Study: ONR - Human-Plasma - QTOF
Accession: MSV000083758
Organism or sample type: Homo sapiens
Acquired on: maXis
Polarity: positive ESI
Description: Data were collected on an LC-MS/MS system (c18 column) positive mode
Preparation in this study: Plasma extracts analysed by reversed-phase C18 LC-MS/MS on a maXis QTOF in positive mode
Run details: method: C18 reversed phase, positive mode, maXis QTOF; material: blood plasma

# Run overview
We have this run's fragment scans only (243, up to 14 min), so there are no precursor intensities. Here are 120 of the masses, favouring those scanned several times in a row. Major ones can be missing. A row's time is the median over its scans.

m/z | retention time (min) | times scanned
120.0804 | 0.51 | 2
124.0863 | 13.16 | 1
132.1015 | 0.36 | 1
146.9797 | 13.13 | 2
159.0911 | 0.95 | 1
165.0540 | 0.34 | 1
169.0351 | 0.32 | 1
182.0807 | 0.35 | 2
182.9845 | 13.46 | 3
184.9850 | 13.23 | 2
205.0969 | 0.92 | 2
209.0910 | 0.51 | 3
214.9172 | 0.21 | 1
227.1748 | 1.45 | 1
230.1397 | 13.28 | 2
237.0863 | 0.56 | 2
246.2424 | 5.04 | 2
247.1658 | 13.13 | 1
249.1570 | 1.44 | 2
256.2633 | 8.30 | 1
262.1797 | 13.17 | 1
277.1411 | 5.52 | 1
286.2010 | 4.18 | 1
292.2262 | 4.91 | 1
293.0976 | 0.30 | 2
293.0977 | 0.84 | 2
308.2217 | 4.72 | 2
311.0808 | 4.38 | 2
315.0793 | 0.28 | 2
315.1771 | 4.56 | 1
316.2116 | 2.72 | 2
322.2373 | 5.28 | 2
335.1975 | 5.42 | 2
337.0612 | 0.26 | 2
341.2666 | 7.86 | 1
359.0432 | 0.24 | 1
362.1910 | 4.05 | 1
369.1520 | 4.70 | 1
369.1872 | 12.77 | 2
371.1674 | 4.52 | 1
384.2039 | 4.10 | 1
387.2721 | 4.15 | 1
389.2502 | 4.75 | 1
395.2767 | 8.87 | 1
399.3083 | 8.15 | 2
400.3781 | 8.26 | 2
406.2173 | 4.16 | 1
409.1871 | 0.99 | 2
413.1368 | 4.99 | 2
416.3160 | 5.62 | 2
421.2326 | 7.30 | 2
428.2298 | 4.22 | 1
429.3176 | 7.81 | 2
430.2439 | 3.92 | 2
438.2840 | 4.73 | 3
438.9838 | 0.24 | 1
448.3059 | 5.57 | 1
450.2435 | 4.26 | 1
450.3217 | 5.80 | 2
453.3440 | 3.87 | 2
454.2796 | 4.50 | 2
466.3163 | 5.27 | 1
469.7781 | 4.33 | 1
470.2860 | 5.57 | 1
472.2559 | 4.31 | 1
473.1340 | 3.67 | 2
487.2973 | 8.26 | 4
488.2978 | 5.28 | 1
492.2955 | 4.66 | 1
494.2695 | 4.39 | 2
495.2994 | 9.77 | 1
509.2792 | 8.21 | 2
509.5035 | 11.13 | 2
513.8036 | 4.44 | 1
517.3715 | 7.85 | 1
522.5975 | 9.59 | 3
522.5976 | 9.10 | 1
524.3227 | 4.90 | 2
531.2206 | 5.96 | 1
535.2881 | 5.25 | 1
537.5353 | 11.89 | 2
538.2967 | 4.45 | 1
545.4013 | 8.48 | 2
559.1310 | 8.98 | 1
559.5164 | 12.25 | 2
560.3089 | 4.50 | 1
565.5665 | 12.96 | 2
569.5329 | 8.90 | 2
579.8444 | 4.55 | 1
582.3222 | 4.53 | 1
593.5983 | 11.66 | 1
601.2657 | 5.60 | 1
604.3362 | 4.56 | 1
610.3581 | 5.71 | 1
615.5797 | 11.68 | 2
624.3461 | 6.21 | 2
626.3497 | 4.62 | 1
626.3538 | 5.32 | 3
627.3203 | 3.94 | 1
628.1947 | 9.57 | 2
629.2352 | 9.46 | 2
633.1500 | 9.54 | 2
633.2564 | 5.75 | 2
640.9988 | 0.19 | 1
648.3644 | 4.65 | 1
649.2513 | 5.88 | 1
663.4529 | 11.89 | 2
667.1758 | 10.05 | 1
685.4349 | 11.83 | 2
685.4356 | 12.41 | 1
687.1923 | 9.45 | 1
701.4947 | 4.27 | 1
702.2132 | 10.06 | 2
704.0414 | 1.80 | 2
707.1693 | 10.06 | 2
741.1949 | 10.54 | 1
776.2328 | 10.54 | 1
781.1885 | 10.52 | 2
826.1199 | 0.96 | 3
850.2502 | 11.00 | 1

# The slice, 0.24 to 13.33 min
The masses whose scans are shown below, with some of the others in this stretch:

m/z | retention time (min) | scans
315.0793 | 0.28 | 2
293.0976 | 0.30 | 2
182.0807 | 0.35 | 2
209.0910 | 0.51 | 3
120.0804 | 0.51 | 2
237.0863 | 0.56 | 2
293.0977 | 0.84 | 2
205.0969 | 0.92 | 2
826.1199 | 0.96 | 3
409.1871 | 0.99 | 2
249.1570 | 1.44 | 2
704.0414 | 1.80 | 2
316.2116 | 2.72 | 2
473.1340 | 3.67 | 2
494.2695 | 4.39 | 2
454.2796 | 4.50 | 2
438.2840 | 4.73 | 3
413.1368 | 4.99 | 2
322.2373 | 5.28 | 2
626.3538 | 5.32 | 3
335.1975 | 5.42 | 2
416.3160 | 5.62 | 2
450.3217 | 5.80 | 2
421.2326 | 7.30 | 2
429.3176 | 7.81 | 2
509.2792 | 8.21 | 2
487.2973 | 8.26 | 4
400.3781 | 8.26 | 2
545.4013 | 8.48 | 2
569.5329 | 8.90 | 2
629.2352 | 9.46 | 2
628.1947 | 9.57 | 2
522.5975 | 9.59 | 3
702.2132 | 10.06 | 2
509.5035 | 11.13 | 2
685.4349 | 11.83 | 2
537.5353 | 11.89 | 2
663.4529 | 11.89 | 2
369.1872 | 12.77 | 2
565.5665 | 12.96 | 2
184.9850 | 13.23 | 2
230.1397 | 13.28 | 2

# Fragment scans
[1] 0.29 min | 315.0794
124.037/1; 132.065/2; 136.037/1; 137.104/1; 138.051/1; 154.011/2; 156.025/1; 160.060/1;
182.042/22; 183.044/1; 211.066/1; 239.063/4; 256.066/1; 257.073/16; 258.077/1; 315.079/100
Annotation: EDTA, C10H16N2O8, [M+Na]+, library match (level 2). SMILES O=C(O)CN(CCN(CC(=O)O)CC(=O)O)CC(=O)O.
Annotated peaks:
- 315.079 = precursor
- 257.073 = C8H14N2NaO6+ (loss of C2H2O2)
- 239.063 = C8H12N2NaO5+ (loss of C2H4O3)
- 182.042 = C6H9NNaO4+
- 154.011 = C4H5NNaO4+
- 138.051 = C5H9NNaO2+

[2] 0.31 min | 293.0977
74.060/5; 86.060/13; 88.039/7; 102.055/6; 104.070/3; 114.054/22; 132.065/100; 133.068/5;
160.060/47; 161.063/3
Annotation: Comes out with scan 1, and the two masses fit one molecule, C10H16N2O8, as [M+Na]+ there and [M+H]+ here. C10H16N2O8, seen as [M+H]+. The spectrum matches EDTA, O=C(O)CN(CCN(CC(=O)O)CC(=O)O)CC(=O)O (MSI level 2).
Annotated peaks:
- 160.060 = C6H10NO4+ (*CCN(CC(=O)O)CC(=O)O)
- 132.065 = C5H10NO3+
- 114.054 = C5H8NO2+
- 104.070 = C4H10NO2+
- 102.055 = C4H8NO2+
- 88.039 = C3H6NO2+
- 86.060 = C4H8NO+
- 74.060 = C3H8NO+

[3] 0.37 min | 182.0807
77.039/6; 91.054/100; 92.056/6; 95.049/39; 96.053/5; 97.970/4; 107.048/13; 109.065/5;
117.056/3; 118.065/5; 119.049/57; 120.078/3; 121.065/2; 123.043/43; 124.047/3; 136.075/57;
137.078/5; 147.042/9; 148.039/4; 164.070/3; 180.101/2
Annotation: Tyrosine, C9H11NO3, [M+H]+, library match (level 2). SMILES c1cc(O)ccc1CC(N)C(=O)O.
Annotated peaks:
- 136.075 = C8H10NO+ tyrosine immonium
- 123.043 = C7H7O2+ (loss of C2H5NO)
- 121.065 = C8H9O+ (loss of CH3NO2)
- 119.049 = C8H7O+ (loss of CH5NO2)
- 109.065 = C7H9O+ (*Cc1ccc(O)cc1)
- 107.048 = C7H7O+ hydroxybenzyl
- 95.049 = C6H7O+ (*c1ccc(O)cc1)
- 91.054 = C7H7+ benzyl/tropylium
- 77.039 = C6H5+ phenyl

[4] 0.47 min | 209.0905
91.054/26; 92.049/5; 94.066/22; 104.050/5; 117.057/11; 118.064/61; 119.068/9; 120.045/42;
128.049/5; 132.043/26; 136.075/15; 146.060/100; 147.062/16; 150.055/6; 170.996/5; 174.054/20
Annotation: C10H12N2O3, seen as [M+H]+. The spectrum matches Kynurenine, Nc1ccccc1C(=O)CC(N)C(=O)O (MSI level 2).
Annotated peaks:
- 174.054 = C10H8NO2+ (loss of H2O + NH3)
- 146.060 = C9H8NO+ (loss of CH5NO2)
- 136.075 = C8H10NO+ (*CC(=O)c1ccccc1N)
- 132.043 = C8H6NO+ (loss of C2H7NO2)
- 128.049 = C9H6N+
- 118.064 = C8H8N+ (loss of C2H5NO3)
- 117.057 = C8H7N+•
- 104.050 = C7H6N+
- 92.049 = C6H6N+ (*c1ccccc1N)
- 91.054 = C7H7+

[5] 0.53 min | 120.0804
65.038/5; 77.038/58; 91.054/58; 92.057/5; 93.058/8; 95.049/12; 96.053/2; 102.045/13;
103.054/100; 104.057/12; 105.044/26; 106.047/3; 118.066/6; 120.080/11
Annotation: The ion is C8H10N+.
Annotated peaks:
- 120.080 = precursor
- 103.054 = C8H7+ (loss of NH3)
- 102.045 = C8H6+•
- 91.054 = C7H7+ (loss of CH3N)
- 77.038 = C6H5+ (loss of C2H5N)
- 65.038 = C5H5+ (loss of C3H5N)

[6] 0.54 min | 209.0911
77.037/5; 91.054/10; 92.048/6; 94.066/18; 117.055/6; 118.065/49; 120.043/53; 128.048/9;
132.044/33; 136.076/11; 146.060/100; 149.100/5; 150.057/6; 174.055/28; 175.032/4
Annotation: Kynurenine, C10H12N2O3, [M+H]+, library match (level 2). SMILES Nc1ccccc1C(=O)CC(N)C(=O)O.
Annotated peaks:
- 174.055 = C10H8NO2+ (loss of H2O + NH3)
- 146.060 = C9H8NO+ (loss of CH5NO2)
- 132.044 = C8H6NO+ (loss of C2H7NO2)
- 128.048 = C9H6N+
- 120.043 = C7H6NO+ (*C(=O)c1ccccc1N)
- 118.065 = C8H8N+ (loss of C2H5NO3)
- 94.066 = C6H8N+ (*c1ccccc1N)
- 92.048 = C6H6N+ (*c1ccccc1N)
- 91.054 = C7H7+
- 77.037 = C6H5+ phenyl

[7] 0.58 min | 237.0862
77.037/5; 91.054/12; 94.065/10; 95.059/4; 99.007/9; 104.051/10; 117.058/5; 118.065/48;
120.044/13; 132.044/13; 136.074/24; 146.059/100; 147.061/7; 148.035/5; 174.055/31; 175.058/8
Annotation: Level 3: C11H12N2O4 | [M+H]+ | Formylkynurenine or isomer | NC(CC(=O)c1ccccc1NC=O)C(=O)O.
Annotated peaks:
- 174.055 = C10H8NO2+ (loss of CH5NO2)
- 146.059 = C9H8NO+ (loss of C2H5NO3)
- 136.074 = C8H10NO+
- 132.044 = C8H6NO+
- 120.044 = C7H6NO+
- 118.065 = C8H8N+
- 99.007 = C4H3O3+
- 94.065 = C6H8N+
- 91.054 = C7H7+

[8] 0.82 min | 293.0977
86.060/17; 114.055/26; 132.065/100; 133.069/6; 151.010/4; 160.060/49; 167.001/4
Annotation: [M+H]+ of C10H16N2O8: EDTA, O=C(O)CN(CCN(CC(=O)O)CC(=O)O)CC(=O)O, or an isomer much like it.
Annotated peaks:
- 160.060 = C6H10NO4+
- 132.065 = C5H10NO3+
- 114.055 = C5H8NO2+
- 86.060 = C4H8NO+
Chance of each structure for C10H16N2O8 [M+H]+:
- EDTA, O=C(O)CN(CCN(CC(=O)O)CC(=O)O)CC(=O)O (0.45)
- something else (0.55)

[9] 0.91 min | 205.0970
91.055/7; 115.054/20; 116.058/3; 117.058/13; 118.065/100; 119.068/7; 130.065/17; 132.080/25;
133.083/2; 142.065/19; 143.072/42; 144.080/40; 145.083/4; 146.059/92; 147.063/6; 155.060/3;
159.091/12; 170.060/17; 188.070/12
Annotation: [M+H]+, C11H12N2O2, NC(Cc1c[nH]c2ccccc12)C(=O)O, Tryptophan [level 2].
Annotated peaks:
- 188.070 = C11H10NO2+ (loss of NH3)
- 170.060 = C11H8NO+ (loss of H2O + NH3)
- 159.091 = C10H11N2+ tryptophan immonium
- 146.059 = C9H8NO+ (loss of C2H5NO)
- 144.080 = C10H10N+ (loss of CH3NO2)
- 143.072 = C10H9N+•
- 142.065 = C10H8N+ (loss of CH5NO2)
- 132.080 = C9H10N+ (*Cc1c[nH]c2ccccc12)
- 130.065 = C9H8N+ indolylmethyl (quinolinium)
- 118.065 = C8H8N+ (*c1c[nH]c2ccccc12)
- 117.058 = C8H7N+•
- 115.054 = C9H7+ (loss of C2H6N2O2)
- 91.055 = C7H7+

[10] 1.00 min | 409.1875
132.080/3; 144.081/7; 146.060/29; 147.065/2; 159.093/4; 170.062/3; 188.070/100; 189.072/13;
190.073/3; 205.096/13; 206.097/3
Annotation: Comes out with scan 9, and together they fit one molecule, C11H12N2O2, as [M+H]+ there and [2M+H]+ here. So this ion is probably C22H25N4O4+.
Annotated peaks:
- 205.096 = C11H13N2O2+
- 188.070 = C11H10NO2+
- 146.060 = C9H8NO+
- 144.081 = C10H10N+

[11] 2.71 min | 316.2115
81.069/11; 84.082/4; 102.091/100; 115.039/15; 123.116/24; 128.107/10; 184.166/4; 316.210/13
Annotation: Ion C16H30NO5+, likely [M+H]+ of C16H29NO5; structure open.
Annotated peaks:
- 316.210 = precursor
- 128.107 = C7H14NO+
- 123.116 = C9H15+
- 115.039 = C5H7O3+
- 102.091 = C5H12NO+
- 81.069 = C6H9+
Chance of each structure for C16H29NO5 [M+H]+:
- COC(=O)CCC(=O)OCCN1C(C)(C)CC(O)CC1(C)C (0.11)
- CC1(C)CC(OC(=O)CCCC(=O)O)CC(C)(C)N1CCO (in silico) (0.03)
- COC(=O)CCC(=O)OC1CC(C)(C)N(CCO)C(C)(C)C1 (in silico) (0.03)
- something else (0.83)

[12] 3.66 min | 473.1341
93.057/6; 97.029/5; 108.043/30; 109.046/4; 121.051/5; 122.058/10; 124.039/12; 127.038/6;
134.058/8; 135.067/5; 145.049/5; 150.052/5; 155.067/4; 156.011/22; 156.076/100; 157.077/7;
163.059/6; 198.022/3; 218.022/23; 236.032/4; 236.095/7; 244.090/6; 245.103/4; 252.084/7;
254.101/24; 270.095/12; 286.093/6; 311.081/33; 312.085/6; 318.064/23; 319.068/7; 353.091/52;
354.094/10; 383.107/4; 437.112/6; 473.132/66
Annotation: Ion C18H25N4O9S+, likely [M+H]+ of C18H24N4O9S; structure open.
Annotated peaks:
- 473.132 = precursor
- 437.112 = C18H21N4O7S+ (loss of 2 H2O)
- 383.107 = C16H19N2O9+ (loss of C2H6N2S)
- 353.091 = C14H17N4O5S+
- 318.064 = C12H16NO7S+
- 254.101 = C12H16NO5+
- 245.103 = C12H13N4O2+
- 244.090 = C13H14N3S+
- 236.095 = C9H18NO4S+
- 163.059 = C6H11O5+
- 156.076 = C6H10N3O2+
- 156.011 = C6H6NO2S+
- 145.049 = C6H9O4+
- 127.038 = C6H7O3+
- 124.039 = C6H6NO2+
- 121.051 = C5H5N4+
- 108.043 = C6H6NO+
Chance of each structure for C18H24N4O9S [M+H]+:
- COc1cc(NS(=O)(=O)c2ccc(NC3OC(CO)C(O)C(O)C3O)cc2)nc(OC)n1 (in silico) (0.18)
- something else (0.82)

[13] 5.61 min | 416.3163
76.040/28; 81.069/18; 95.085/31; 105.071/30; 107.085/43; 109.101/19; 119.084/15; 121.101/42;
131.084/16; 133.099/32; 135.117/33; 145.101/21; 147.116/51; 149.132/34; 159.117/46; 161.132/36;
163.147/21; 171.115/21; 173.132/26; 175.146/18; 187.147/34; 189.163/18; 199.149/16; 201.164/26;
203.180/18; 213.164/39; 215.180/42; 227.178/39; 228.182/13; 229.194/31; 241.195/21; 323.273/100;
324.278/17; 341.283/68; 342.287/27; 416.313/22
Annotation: The ion is C26H42NO3+.
Annotated peaks:
- 416.313 = precursor
- 341.283 = C24H37O+ (loss of C2H5NO2)
- 323.273 = C24H35+ (loss of C2H7NO3)
- 241.195 = C18H25+
- 229.194 = C17H25+
- 227.178 = C17H23+
- 215.180 = C16H23+
- 213.164 = C16H21+
- 203.180 = C15H23+
- 201.164 = C15H21+
- 189.163 = C14H21+
- 187.147 = C14H19+
- 173.132 = C13H17+
- 171.115 = C13H15+
- 163.147 = C12H19+
- 161.132 = C12H17+
- 149.132 = C11H17+
- 147.116 = C11H15+
- 145.101 = C11H13+
- 131.084 = C10H11+
- 121.101 = C9H13+
- 119.084 = C9H11+
- 109.101 = C8H13+
- 107.085 = C8H11+
- 95.085 = C7H11+
- 81.069 = C6H9+
- 76.040 = C2H6NO2+

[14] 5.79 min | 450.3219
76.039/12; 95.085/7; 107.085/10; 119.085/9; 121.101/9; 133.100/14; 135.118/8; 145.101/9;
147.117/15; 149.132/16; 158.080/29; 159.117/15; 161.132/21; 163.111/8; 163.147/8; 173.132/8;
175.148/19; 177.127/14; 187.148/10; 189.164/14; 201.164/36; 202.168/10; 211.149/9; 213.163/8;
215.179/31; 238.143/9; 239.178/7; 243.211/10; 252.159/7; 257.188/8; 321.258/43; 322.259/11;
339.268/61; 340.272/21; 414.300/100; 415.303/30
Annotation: Neutral formula C26H43NO5 ([M+H]+); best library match Glycoursodeoxycholic acid, SMILES C(CC(=O)NCC(=O)O)C(C)C1CCC2C3C(O)CC4CC(O)CCC4(C)C3CCC12C. Ambiguous: glycodeoxycholic acid (CC(CCC(=O)NCC(=O)O)C1CCC2C3CCC4CC(O)CCC4(C)C3CC(O)C12C) fits too.
Annotated peaks:
- 414.300 = C26H40NO3+ (loss of 2 H2O)
- 339.268 = C24H35O+
- 321.258 = C24H33+
- 257.188 = C18H25O+
- 252.159 = C14H22NO3+
- 243.211 = C18H27+
- 239.178 = C18H23+
- 238.143 = C13H20NO3+
- 215.179 = C16H23+
- 213.163 = C16H21+
- 201.164 = C15H21+
- 189.164 = C14H21+
- 187.148 = C14H19+
- 177.127 = C12H17O+
- 175.148 = C13H19+
- 173.132 = C13H17+
- 163.147 = C12H19+
- 163.111 = C11H15O+
- 161.132 = C12H17+
- 159.117 = C12H15+
- 158.080 = C7H12NO3+
- 149.132 = C11H17+
- 147.117 = C11H15+
- 145.101 = C11H13+
- 133.100 = C10H13+
- 121.101 = C9H13+
- 119.085 = C9H11+
- 107.085 = C8H11+
- 95.085 = C7H11+
- 76.039 = C2H6NO2+

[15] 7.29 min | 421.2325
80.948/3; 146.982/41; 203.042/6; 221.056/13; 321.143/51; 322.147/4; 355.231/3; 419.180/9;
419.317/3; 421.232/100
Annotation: Ion C18H39NaO7P+, likely [M+Na]+ of C18H39O7P; structure open.
Annotated peaks:
- 421.232 = precursor
- 321.143 = C12H27NaO6P+
- 146.982 = C2H5NaO4P+
Chance of each structure for C18H39O7P [M+Na]+:
- Tri(butoxyethyl)phosphate, CCCCOCCOP(=O)(OCCOCCCC)OCCOCCCC (0.17)
- something else (0.83)

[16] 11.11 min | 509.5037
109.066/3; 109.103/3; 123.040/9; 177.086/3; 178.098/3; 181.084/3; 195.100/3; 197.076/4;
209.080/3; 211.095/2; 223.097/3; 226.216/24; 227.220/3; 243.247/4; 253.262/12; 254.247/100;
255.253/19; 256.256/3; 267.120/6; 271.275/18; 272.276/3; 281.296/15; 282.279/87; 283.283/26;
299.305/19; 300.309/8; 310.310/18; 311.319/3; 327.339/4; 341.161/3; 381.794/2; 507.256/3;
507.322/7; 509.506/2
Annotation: Ion C32H65N2O2+, likely [M+H]+ of C32H64N2O2; structure open.
Annotated peaks:
- 509.506 = precursor
- 310.310 = C20H40NO+
- 299.305 = C18H39N2O+
- 282.279 = C18H36NO+
- 281.296 = C18H37N2+
- 271.275 = C16H35N2O+
- 254.247 = C16H32NO+
- 253.262 = C16H33N2+
- 226.216 = C14H28NO+
Chance of each structure for C32H64N2O2 [M+H]+:
- N-[2-(tetradecanoylamino)ethyl]hexadecanamide, CCCCCCCCCCCCCCCC(=O)NCCNC(=O)CCCCCCCCCCCCC (0.50)
- something else (0.50)

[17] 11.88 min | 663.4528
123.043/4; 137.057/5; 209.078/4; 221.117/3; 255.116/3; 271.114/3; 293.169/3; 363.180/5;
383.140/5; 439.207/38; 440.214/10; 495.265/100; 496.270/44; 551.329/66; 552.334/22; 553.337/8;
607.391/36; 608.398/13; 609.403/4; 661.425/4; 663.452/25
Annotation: C42H63O4P, seen as [M+H]+. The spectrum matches Tris(2,4-di-tert-butylphenyl)phosphate, CC(C)(C)c1ccc(OP(=O)(Oc2ccc(C(C)(C)C)cc2C(C)(C)C)Oc2ccc(C(C)(C)C)cc2C(C)(C)C)c(C(C)(C)C)c1 (MSI level 2).
Annotated peaks:
- 663.452 = precursor
- 608.398 = C38H57O4P+•
- 607.391 = C38H56O4P+ (loss of C4H8)
- 551.329 = C34H48O4P+
- 495.265 = C30H40O4P+
- 383.140 = C22H24O4P+

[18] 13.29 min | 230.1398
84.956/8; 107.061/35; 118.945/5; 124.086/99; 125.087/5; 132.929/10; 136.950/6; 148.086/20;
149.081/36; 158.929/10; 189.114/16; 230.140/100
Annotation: The ion is C12H16N5+. Likely class: Diazines.
Annotated peaks:
- 230.140 = precursor
- 189.114 = C10H13N4+ (loss of C2H3N)
- 148.086 = C8H10N3+ (loss of C4H6N2)
- 124.086 = C6H10N3+
- 107.061 = C6H7N2+

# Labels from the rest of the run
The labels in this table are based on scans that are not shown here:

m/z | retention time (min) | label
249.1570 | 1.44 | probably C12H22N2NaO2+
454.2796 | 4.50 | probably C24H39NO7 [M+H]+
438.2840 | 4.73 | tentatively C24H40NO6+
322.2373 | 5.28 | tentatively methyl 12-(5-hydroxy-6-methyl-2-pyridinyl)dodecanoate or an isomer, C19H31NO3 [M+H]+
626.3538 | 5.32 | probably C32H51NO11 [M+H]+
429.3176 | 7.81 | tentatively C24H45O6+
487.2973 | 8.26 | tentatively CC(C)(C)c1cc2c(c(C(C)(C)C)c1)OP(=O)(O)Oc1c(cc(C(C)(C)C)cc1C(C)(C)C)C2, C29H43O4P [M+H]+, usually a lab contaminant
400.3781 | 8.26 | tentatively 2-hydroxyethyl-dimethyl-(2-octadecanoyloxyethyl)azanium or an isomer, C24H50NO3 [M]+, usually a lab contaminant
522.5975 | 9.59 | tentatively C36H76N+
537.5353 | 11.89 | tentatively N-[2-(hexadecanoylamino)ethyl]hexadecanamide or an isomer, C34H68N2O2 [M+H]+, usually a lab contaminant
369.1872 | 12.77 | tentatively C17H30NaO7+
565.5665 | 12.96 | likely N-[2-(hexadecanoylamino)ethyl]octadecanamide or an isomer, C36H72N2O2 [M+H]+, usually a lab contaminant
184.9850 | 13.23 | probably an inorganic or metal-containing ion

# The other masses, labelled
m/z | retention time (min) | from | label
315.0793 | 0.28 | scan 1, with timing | probably [M+Na]+ of the molecule that gives 293.0976 (putatively EDTA), usually a lab contaminant
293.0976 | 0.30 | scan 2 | putatively EDTA, C10H16N2O8 [M+H]+, usually a lab contaminant
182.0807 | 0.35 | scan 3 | putatively Tyrosine, C9H11NO3 [M+H]+
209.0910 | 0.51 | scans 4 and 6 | putatively Kynurenine, C10H12N2O3 [M+H]+
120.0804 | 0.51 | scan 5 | C8H10N+
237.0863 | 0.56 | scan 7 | tentatively Formylkynurenine or an isomer, C11H12N2O4 [M+H]+
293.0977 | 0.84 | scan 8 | EDTA or an isomer, C10H16N2O8 [M+H]+, usually a lab contaminant
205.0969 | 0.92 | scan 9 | putatively Tryptophan, C11H12N2O2 [M+H]+
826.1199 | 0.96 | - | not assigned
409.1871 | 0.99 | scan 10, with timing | probably [2M+H]+ of the molecule that gives 205.0969 (putatively Tryptophan)
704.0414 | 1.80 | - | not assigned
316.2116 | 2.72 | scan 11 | probably C16H29NO5 [M+H]+
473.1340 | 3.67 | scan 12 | probably C18H24N4O9S [M+H]+
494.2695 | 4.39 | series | likely a PEG-type polymer or detergent, one of a series with steps of C2H4O
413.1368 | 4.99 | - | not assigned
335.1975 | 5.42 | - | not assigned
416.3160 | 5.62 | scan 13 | C26H42NO3+
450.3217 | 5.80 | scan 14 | putatively Glycoursodeoxycholic acid or an isomer, C26H43NO5 [M+H]+
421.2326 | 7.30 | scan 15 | probably C18H39O7P [M+Na]+
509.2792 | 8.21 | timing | probably [M+Na]+ of the molecule that gives 487.2973 (C29H43O4P), usually a lab contaminant
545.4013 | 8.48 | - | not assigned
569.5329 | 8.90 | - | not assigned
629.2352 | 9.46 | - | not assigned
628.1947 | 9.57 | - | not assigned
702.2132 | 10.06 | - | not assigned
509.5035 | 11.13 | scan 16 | probably C32H64N2O2 [M+H]+
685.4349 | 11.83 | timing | probably [M+Na]+ of the molecule that gives 663.4529 (putatively Tris(2,4-di-tert-butylphenyl)phosphate), usually a lab contaminant
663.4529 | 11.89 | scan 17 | putatively Tris(2,4-di-tert-butylphenyl)phosphate, C42H63O4P [M+H]+, usually a lab contaminant
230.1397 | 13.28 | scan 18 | C12H16N5+

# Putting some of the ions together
- At 0.30 min, 2 masses probably come from one molecule, putatively EDTA (C10H16N2O8), usually a lab contaminant: 293.0976 [M+H]+ and 315.0793 [M+Na]+.
- At 0.92 min, 2 masses probably come from one molecule, putatively Tryptophan (C11H12N2O2): 205.0969 [M+H]+ and 409.1871 [2M+H]+.
- At 8.26 min, 2 masses probably come from one molecule, tentatively CC(C)(C)c1cc2c(c(C(C)(C)C)c1)OP(=O)(O)Oc1c(cc(C(C)(C)C)cc1C(C)(C)C)C2 (C29H43O4P), usually a lab contaminant: 487.2973 [M+H]+ and 509.2792 [M+Na]+.
- At 11.89 min, 2 masses probably come from one molecule, putatively Tris(2,4-di-tert-butylphenyl)phosphate (C42H63O4P), usually a lab contaminant: 663.4529 [M+H]+ and 685.4349 [M+Na]+.